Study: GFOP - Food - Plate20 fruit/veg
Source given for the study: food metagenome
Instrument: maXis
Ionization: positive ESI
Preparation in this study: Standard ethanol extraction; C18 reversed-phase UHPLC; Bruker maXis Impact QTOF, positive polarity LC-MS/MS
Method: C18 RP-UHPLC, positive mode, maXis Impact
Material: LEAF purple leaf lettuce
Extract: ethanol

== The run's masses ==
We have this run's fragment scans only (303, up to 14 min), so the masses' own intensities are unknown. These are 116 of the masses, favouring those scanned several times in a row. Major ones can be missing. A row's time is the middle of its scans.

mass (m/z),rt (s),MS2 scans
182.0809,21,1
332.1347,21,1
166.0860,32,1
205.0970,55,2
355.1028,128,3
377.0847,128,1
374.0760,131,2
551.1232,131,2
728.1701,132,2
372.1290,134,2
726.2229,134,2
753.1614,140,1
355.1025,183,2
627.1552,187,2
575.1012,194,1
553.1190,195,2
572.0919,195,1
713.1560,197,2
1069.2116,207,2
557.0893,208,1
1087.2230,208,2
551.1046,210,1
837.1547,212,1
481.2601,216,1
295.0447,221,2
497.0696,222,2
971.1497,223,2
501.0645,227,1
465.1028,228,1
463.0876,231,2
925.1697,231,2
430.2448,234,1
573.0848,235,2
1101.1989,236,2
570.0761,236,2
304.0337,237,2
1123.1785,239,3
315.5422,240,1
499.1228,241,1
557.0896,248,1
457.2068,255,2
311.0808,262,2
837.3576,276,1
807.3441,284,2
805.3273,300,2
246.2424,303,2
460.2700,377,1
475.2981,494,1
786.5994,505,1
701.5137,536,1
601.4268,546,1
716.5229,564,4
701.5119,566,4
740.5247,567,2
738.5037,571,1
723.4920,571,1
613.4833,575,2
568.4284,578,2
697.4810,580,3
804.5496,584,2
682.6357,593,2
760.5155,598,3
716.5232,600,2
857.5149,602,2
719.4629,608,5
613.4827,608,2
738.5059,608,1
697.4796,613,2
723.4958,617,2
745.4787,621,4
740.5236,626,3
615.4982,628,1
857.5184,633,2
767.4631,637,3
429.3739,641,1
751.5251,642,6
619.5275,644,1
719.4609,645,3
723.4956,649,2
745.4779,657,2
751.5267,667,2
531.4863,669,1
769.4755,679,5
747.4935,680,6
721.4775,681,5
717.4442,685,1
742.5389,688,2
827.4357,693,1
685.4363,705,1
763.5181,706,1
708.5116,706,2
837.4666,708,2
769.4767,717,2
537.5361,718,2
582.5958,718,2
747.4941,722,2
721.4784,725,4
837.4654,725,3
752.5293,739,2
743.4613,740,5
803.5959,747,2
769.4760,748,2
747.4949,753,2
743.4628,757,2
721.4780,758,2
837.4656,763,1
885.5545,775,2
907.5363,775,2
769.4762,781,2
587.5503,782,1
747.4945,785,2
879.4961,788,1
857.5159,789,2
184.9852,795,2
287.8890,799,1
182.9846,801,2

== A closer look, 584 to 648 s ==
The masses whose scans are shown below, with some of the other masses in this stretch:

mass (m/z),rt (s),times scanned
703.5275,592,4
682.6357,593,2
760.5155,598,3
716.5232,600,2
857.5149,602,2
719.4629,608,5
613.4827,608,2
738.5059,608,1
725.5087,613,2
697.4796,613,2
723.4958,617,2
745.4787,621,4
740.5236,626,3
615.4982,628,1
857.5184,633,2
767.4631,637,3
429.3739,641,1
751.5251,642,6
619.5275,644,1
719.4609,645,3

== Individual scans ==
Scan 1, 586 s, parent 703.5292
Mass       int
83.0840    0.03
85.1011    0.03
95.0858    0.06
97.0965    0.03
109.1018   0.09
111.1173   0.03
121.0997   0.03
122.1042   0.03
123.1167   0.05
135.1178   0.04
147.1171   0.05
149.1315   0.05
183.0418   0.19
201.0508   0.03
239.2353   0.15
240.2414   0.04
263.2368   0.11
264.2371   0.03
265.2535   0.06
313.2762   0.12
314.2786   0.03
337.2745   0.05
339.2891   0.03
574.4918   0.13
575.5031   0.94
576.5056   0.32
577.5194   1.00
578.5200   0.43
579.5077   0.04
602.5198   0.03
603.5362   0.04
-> Low-mass fragments fit 123.1167 C9H15+, 95.0858 C7H11+.

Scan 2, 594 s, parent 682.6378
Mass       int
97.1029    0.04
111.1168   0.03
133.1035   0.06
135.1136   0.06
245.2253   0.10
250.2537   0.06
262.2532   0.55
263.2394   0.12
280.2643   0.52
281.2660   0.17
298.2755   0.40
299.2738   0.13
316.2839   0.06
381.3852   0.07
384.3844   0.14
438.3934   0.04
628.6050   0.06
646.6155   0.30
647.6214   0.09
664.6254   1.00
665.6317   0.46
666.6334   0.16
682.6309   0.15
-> Likely formula C42H83NO5 ([M+H]+, ion C42H84NO5+). Class: Sphingolipids.
Fragment ions: 245.2253 C18H29+; 262.2532 C18H32N+; 299.2738 C22H35+; 316.2839 C18H38NO3+; 384.3844 C24H50NO2+; 664.6254 C42H82NO4+; 682.6309 precursor

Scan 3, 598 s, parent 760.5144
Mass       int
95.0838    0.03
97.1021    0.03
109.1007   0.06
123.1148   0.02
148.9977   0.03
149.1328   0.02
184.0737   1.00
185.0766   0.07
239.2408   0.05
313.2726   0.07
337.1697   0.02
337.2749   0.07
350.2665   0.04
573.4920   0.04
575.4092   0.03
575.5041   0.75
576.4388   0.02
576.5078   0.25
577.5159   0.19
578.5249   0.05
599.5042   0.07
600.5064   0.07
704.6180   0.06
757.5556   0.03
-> PS 34:2, C40H74NO10P, [M+H]+; phosphatidylserine by its class-specific fragments.
Fragment ions: 109.1007 C8H13+; 313.2726 C19H37O3+; 575.5041 C37H67O4+; 577.5159 C37H69O4+; 599.5042 C39H67O4+

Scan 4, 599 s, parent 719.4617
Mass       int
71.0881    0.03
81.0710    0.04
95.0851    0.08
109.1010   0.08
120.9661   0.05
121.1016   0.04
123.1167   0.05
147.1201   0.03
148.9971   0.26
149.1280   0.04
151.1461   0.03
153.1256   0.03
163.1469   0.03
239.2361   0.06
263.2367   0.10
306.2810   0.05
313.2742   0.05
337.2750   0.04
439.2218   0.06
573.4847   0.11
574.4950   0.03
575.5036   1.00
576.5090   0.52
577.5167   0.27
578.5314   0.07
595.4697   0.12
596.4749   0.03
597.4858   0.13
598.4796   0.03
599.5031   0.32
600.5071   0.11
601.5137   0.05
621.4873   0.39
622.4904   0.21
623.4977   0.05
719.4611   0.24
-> Likely formula C39H69O8P ([M+Na]+, ion C39H69NaO8P+).
Fragment ions: 95.0851 C7H11+; 109.1010 C8H13+; 121.1016 C9H13+; 123.1167 C9H15+; 148.9971 C2H7NaO4P+; 239.2361 C16H31O+; 263.2367 C18H31O+; 313.2742 C19H37O3+; 439.2218 C21H37NaO6P+; 575.5036 C37H67O4+; 577.5167 C37H69O4+; 595.4697 C37H64NaO4+; 597.4858 C37H66NaO4+; 622.4904 C39H67NaO4+•; 623.4977 C39H68NaO4+; 719.4611 precursor

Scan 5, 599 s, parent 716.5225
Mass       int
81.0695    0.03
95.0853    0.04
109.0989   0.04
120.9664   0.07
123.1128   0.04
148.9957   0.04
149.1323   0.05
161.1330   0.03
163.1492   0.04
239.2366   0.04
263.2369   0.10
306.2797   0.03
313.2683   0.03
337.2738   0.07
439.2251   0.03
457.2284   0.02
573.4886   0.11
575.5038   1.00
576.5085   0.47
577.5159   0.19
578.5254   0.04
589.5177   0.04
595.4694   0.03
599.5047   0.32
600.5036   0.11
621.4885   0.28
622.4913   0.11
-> PE 34:2, C39H74NO8P, [M+H]+; phosphatidylethanolamine by its class-specific fragments.
Fragment ions: 95.0853 C7H11+; 149.1323 C11H17+; 239.2366 C16H31O+; 263.2369 C18H31O+; 337.2738 C21H37O3+; 573.4886 C37H65O4+; 575.5038 C37H67O4+; 577.5159 C37H69O4+; 621.4885 C37H68NO4P+•

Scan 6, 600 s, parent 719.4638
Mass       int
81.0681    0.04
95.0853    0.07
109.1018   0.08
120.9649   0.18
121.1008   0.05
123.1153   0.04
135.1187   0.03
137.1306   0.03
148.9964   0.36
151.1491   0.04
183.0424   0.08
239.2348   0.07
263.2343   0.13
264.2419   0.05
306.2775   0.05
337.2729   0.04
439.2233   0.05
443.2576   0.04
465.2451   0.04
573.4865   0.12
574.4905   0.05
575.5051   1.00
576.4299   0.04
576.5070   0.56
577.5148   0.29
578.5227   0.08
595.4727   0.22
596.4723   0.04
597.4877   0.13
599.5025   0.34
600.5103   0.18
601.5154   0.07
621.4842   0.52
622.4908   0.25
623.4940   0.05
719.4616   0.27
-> Ion formula probably C39H69NaO8P+.

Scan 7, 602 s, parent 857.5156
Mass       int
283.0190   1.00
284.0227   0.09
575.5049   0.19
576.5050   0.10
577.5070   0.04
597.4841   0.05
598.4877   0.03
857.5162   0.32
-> Likely formula C43H79O13P ([M+Na]+, ion C43H79NaO13P+). Class: Glycerophospholipids.
Fragment ions: 283.0190 C6H13NaO9P+; 857.5162 precursor

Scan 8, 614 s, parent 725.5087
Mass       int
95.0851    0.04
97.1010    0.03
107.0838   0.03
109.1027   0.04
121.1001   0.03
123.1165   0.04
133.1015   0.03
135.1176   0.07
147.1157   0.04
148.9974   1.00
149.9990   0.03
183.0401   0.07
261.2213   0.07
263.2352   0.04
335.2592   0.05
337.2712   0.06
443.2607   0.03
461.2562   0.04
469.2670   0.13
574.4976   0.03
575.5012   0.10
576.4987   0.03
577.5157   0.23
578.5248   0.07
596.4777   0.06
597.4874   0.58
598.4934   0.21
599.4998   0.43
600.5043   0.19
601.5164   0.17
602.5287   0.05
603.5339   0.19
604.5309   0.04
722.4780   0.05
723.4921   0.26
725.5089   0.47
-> Likely formula C39H75O8P ([M+Na]+, ion C39H75NaO8P+). Class: Glycerophospholipids.
Fragment ions: 95.0851 C7H11+; 135.1176 C10H15+; 148.9974 C2H7NaO4P+; 261.2213 C18H29O+; 337.2712 C19H38NaO3+; 469.2670 C23H43NaO6P+; 577.5157 C35H70NaO4+; 599.4998 C37H68NaO4+; 601.5164 C37H70NaO4+; 725.5089 precursor

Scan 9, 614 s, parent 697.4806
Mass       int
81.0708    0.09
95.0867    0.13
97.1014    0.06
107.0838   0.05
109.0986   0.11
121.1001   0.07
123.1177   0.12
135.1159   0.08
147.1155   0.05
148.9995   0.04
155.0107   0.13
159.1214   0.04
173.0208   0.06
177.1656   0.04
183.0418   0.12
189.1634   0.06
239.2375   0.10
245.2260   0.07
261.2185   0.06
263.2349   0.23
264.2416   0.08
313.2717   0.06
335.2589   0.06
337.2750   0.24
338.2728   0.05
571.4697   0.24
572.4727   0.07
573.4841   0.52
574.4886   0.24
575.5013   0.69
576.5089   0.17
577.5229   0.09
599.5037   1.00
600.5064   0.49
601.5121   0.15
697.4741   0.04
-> Likely formula C39H69O8P ([M+H]+, ion C39H70O8P+). Class: Glycerophospholipids.
Fragment ions: 97.1014 C7H13+; 121.1001 C9H13+; 135.1159 C10H15+; 148.9995 C4H6O4P+; 155.0107 C3H8O5P+; 173.0208 C3H10O6P+; 183.0418 C5H12O5P+; 189.1634 C14H21+; 239.2375 C16H31O+; 245.2260 C18H29+; 335.2589 C21H35O3+; 571.4697 C37H63O4+; 575.5013 C37H67O4+; 576.5089 C37H68O4+•; 599.5037 C39H67O4+; 697.4741 precursor

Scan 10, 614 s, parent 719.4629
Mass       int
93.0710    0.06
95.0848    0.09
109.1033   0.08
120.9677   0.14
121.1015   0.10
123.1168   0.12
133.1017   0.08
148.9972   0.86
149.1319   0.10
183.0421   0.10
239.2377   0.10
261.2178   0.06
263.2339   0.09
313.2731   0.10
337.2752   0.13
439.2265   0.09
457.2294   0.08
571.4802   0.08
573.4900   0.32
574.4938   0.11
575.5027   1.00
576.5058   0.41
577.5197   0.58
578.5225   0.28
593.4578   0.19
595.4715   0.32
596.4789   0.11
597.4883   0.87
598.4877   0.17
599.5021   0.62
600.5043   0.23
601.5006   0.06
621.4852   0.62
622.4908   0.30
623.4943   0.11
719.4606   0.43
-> Likely formula C39H69O8P ([M+Na]+, ion C39H69NaO8P+).
Fragment ions: 95.0848 C7H11+; 120.9677 C2H2O4P+; 121.1015 C9H13+; 123.1168 C9H15+; 133.1017 C10H13+; 148.9972 C2H7NaO4P+; 149.1319 C11H17+; 261.2178 C16H30NaO+; 263.2339 C16H32NaO+; 313.2731 C19H37O3+; 575.5027 C37H67O4+; 577.5197 C37H69O4+; 596.4789 C37H65NaO4+•; 599.5021 C37H68NaO4+; 621.4852 C39H66NaO4+; 719.4606 precursor

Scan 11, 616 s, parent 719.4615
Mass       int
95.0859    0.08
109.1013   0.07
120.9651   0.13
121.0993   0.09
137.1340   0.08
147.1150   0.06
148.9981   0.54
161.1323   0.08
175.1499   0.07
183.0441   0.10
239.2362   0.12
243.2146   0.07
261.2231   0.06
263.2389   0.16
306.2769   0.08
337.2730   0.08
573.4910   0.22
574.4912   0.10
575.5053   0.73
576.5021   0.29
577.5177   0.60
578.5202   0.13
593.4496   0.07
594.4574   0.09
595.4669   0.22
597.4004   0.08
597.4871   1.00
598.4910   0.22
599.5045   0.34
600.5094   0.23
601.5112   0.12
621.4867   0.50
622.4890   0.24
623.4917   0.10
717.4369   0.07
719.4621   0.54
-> Ion formula probably C39H69NaO8P+.

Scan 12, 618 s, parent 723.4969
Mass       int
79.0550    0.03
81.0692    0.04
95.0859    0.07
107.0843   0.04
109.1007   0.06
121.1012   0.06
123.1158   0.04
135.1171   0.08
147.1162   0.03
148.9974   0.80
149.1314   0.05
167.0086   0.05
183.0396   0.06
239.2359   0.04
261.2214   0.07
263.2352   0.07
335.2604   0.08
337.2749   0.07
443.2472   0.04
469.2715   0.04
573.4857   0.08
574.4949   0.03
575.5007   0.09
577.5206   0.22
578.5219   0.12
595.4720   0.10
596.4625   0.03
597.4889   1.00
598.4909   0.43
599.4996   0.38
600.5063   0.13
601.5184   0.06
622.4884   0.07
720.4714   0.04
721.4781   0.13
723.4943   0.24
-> The ion is C41H72O8P+. This ion alone may not settle the call.

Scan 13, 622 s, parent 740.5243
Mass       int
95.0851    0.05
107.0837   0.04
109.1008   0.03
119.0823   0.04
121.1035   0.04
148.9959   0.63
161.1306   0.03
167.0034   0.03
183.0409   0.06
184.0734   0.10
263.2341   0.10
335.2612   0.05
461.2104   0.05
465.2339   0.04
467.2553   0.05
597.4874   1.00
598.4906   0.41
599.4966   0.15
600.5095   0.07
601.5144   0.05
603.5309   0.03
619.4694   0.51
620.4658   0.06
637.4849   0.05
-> Ion formula probably C41H75NO8P+. Class: Glycerophospholipids.
Fragment ions: 95.0851 C7H11+; 183.0409 C5H12O5P+; 184.0734 C5H15NO4P+; 467.2553 C25H40O6P+; 597.4874 C39H65O4+; 600.5095 C35H71NO4P+; 619.4694 C34H68O7P+

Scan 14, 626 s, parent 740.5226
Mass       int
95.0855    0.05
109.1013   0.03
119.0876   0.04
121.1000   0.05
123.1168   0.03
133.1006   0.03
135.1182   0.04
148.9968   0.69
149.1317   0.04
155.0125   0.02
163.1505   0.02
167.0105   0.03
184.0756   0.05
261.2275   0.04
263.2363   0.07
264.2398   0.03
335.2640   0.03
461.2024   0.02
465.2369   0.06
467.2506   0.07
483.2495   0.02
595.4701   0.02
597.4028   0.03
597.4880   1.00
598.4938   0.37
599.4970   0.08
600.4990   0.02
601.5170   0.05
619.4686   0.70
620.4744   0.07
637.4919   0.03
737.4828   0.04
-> Ion formula probably C41H75NO8P+. Class: Glycerophospholipids.
Fragment ions: 95.0855 C7H11+; 121.1000 C9H13+; 184.0756 C12H10NO+; 263.2363 C18H31O+; 597.4880 C39H65O4+; 601.5170 C39H69O4+; 619.4686 C34H68O7P+

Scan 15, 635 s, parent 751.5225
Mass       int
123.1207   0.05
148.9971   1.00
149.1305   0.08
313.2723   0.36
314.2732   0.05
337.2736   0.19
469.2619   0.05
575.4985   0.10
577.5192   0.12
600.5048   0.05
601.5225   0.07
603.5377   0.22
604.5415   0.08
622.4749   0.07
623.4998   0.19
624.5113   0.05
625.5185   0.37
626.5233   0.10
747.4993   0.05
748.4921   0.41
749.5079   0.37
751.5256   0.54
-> Likely formula C41H77O8P ([M+Na]+, ion C41H77NaO8P+). Class: Glycerophospholipids.
Fragment ions: 148.9971 C2H7NaO4P+; 313.2723 C19H37O3+; 337.2736 C21H37O3+; 575.4985 C35H68NaO4+; 577.5192 C37H69O4+; 751.5256 precursor

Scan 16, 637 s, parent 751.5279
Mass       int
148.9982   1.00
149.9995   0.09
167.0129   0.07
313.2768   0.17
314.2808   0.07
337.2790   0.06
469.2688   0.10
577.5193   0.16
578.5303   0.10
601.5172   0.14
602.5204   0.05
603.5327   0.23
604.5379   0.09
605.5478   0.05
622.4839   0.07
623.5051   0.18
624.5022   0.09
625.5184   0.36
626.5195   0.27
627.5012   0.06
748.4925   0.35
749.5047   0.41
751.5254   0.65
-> Likely formula C41H77O8P ([M+Na]+, ion C41H77NaO8P+).

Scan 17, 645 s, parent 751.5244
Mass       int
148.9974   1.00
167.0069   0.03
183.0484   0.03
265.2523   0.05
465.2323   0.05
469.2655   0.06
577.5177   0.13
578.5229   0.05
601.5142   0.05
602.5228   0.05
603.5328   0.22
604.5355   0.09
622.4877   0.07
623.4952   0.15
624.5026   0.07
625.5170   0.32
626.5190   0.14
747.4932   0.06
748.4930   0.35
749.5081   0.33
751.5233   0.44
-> Likely formula C41H77O8P ([M+Na]+, ion C41H77NaO8P+). Class: Glycerophospholipids.
Fragment ions: 148.9974 C2H7NaO4P+; 265.2523 C18H33O+; 601.5142 C37H70NaO4+; 751.5233 precursor

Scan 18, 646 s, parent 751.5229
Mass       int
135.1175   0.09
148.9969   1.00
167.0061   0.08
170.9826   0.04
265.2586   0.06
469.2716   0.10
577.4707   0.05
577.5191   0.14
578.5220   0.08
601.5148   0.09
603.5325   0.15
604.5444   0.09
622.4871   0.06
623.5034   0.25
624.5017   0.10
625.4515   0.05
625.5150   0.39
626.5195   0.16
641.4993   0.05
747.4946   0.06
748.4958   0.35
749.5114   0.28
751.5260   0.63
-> Likely formula C41H77O8P ([M+Na]+, ion C41H77NaO8P+). Class: Glycerophospholipids.
Fragment ions: 135.1175 C10H15+; 148.9969 C2H7NaO4P+; 469.2716 C25H42O6P+; 577.4707 C34H67NaO3P+; 577.5191 C37H69O4+; 601.5148 C37H70NaO4+; 751.5260 precursor

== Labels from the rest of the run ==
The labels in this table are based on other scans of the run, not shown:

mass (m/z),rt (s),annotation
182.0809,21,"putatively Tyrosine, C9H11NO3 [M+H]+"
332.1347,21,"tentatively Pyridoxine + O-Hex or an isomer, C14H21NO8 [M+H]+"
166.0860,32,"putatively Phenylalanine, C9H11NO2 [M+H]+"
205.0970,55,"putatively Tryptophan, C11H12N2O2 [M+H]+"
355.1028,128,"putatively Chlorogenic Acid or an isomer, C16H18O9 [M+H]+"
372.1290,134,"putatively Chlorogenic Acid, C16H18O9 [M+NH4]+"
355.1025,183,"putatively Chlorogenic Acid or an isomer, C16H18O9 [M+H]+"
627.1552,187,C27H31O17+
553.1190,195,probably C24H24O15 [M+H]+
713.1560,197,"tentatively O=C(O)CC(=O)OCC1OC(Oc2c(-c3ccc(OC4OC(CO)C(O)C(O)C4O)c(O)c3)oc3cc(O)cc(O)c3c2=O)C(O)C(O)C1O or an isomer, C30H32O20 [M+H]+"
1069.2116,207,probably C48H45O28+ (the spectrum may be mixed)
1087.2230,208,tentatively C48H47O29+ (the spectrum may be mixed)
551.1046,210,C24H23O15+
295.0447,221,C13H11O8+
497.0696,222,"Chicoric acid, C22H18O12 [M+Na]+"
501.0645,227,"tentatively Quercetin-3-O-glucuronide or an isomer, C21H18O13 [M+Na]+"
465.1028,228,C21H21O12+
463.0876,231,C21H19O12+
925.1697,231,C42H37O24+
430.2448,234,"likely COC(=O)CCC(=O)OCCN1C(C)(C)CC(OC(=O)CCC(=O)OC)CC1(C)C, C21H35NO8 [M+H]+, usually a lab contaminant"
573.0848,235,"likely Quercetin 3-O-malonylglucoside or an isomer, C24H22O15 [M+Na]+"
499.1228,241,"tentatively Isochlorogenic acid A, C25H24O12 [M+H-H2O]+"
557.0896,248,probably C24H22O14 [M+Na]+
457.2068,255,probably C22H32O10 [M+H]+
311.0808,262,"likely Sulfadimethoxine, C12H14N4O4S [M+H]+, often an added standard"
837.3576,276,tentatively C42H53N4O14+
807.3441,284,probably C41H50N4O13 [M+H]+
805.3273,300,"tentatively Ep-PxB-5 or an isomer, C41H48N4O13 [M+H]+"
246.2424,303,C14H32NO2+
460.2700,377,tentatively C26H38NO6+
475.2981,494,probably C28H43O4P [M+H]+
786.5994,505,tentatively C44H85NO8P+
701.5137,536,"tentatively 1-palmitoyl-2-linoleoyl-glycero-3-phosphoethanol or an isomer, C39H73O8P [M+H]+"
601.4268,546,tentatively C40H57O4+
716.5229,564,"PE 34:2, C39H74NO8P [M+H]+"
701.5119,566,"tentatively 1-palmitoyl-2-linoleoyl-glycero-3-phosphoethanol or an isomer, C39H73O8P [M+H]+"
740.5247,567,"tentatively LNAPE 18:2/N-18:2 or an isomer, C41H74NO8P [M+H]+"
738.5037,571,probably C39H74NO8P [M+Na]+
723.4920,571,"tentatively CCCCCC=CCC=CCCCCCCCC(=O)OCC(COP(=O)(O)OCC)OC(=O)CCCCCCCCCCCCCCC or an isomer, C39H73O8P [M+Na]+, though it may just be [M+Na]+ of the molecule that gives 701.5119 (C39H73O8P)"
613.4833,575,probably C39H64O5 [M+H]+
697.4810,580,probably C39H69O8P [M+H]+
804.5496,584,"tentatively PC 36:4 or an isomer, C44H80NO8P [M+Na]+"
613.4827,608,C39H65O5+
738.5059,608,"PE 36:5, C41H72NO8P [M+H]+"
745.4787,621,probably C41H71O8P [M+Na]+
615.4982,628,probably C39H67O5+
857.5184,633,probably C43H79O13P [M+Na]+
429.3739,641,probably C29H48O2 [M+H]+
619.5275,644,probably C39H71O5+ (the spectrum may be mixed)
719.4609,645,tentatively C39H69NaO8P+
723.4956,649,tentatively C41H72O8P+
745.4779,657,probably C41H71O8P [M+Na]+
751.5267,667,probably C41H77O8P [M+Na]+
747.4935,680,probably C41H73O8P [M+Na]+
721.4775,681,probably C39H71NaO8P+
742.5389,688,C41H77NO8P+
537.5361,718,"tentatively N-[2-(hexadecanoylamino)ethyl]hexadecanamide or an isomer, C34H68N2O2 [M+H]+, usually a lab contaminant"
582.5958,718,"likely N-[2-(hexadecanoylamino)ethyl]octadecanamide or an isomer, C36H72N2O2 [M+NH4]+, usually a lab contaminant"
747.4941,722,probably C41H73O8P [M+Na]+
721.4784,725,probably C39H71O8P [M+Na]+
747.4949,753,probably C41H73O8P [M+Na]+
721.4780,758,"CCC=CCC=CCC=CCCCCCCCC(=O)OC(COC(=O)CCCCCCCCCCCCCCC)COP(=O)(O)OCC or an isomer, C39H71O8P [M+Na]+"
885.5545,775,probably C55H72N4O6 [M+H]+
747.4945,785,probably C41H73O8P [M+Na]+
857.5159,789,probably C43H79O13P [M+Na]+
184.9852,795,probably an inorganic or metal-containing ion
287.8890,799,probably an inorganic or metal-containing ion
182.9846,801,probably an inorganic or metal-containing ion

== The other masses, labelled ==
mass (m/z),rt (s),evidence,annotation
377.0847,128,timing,probably [M+Na]+ of the molecule that gives 355.1028 (putatively Chlorogenic Acid or an isomer)
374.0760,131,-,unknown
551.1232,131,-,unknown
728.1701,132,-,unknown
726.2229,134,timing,probably [2M+NH4]+ of the molecule that gives 372.1290 (putatively Chlorogenic Acid)
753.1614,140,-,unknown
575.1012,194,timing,probably [M+Na]+ of the molecule that gives 553.1190 (C24H24O15)
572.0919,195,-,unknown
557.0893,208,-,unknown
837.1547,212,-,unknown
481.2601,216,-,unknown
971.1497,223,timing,probably [2M+Na]+ of the molecule that gives 497.0696 (Chicoric acid)
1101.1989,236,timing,probably [2M+H]+ of the molecule that gives 573.0848 (likely Quercetin 3-O-malonylglucoside or an isomer)
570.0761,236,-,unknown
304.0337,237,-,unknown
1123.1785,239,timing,probably [2M+Na]+ of the molecule that gives 573.0848 (likely Quercetin 3-O-malonylglucoside or an isomer)
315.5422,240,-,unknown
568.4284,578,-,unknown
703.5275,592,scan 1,unknown
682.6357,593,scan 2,probably C42H83NO5 [M+H]+
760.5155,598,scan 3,"PS 34:2, C40H74NO10P [M+H]+"
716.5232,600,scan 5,"PE 34:2, C39H74NO8P [M+H]+"
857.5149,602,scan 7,probably C43H79O13P [M+Na]+
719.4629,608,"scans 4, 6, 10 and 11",probably C39H69O8P [M+Na]+
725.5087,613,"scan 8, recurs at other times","probably C39H75O8P [M+Na]+ (perhaps background, or a peak's tail)"
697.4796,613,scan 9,probably C39H69O8P [M+H]+
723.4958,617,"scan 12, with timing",probably [M+H]+ of the molecule that gives 745.4787 (C41H71O8P)
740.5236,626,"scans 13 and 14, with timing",probably [M+NH4]+ of the molecule that gives 745.4787 (C41H71O8P)
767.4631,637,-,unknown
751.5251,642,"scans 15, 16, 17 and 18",probably C41H77O8P [M+Na]+
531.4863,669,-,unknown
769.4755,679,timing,probably [M+2Na-H]+ of the molecule that gives 747.4935 (C41H73O8P)
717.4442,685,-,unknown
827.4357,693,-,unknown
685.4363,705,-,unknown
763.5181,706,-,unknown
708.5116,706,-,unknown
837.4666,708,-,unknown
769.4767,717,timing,probably [M+2Na-H]+ of the molecule that gives 747.4941 (C41H73O8P)
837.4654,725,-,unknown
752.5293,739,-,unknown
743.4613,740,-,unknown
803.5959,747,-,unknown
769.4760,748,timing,probably [M+2Na-H]+ of the molecule that gives 747.4949 (C41H73O8P)
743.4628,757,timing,probably [M+2Na-H]+ of the molecule that gives 721.4780 (C39H71O8P)
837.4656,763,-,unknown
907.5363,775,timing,probably [M+Na]+ of the molecule that gives 885.5545 (C55H72N4O6)
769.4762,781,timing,probably [M+2Na-H]+ of the molecule that gives 747.4945 (C41H73O8P)
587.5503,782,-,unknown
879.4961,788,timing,probably [M+2Na-H]+ of the molecule that gives 857.5159 (C43H79O13P)

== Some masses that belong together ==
- At 128 s, 2 masses probably come from one molecule, putatively Chlorogenic Acid or an isomer (C16H18O9): 355.1028 [M+H]+ and 377.0847 [M+Na]+.
- At 134 s, 2 masses probably come from one molecule, putatively Chlorogenic Acid (C16H18O9): 372.1290 [M+NH4]+ and 726.2229 [2M+NH4]+.
- At 195 s, 2 masses probably come from one molecule, C24H24O15: 553.1190 [M+H]+ and 575.1012 [M+Na]+.
- At 222 s, 2 masses probably come from one molecule, Chicoric acid (C22H18O12): 497.0696 [M+Na]+ and 971.1497 [2M+Na]+.
- At 235 s, 3 masses probably come from one molecule, likely Quercetin 3-O-malonylglucoside or an isomer (C24H22O15): 573.0848 [M+Na]+, 1101.1989 [2M+H]+ and 1123.1785 [2M+Na]+.
- At 621 s, 3 masses probably come from one molecule, C41H71O8P: 745.4787 [M+Na]+, 723.4958 [M+H]+ and 740.5236 [M+NH4]+.
- At 680 s, 2 masses probably come from one molecule, C41H73O8P: 747.4935 [M+Na]+ and 769.4755 [M+2Na-H]+.
- At 722 s, 2 masses probably come from one molecule, C41H73O8P: 747.4941 [M+Na]+ and 769.4767 [M+2Na-H]+.
- At 753 s, 2 masses probably come from one molecule, C41H73O8P: 747.4949 [M+Na]+ and 769.4760 [M+2Na-H]+.
- At 758 s, 2 masses probably come from one molecule, CCC=CCC=CCC=CCCCCCCCC(=O)OC(COC(=O)CCCCCCCCCCCCCCC)COP(=O)(O)OCC or an isomer (C39H71O8P): 721.4780 [M+Na]+ and 743.4628 [M+2Na-H]+.
- At 775 s, 2 masses probably come from one molecule, C55H72N4O6: 885.5545 [M+H]+ and 907.5363 [M+Na]+.
- At 785 s, 2 masses probably come from one molecule, C41H73O8P: 747.4945 [M+Na]+ and 769.4762 [M+2Na-H]+.
- At 789 s, 2 masses probably come from one molecule, C43H79O13P: 857.5159 [M+Na]+ and 879.4961 [M+2Na-H]+.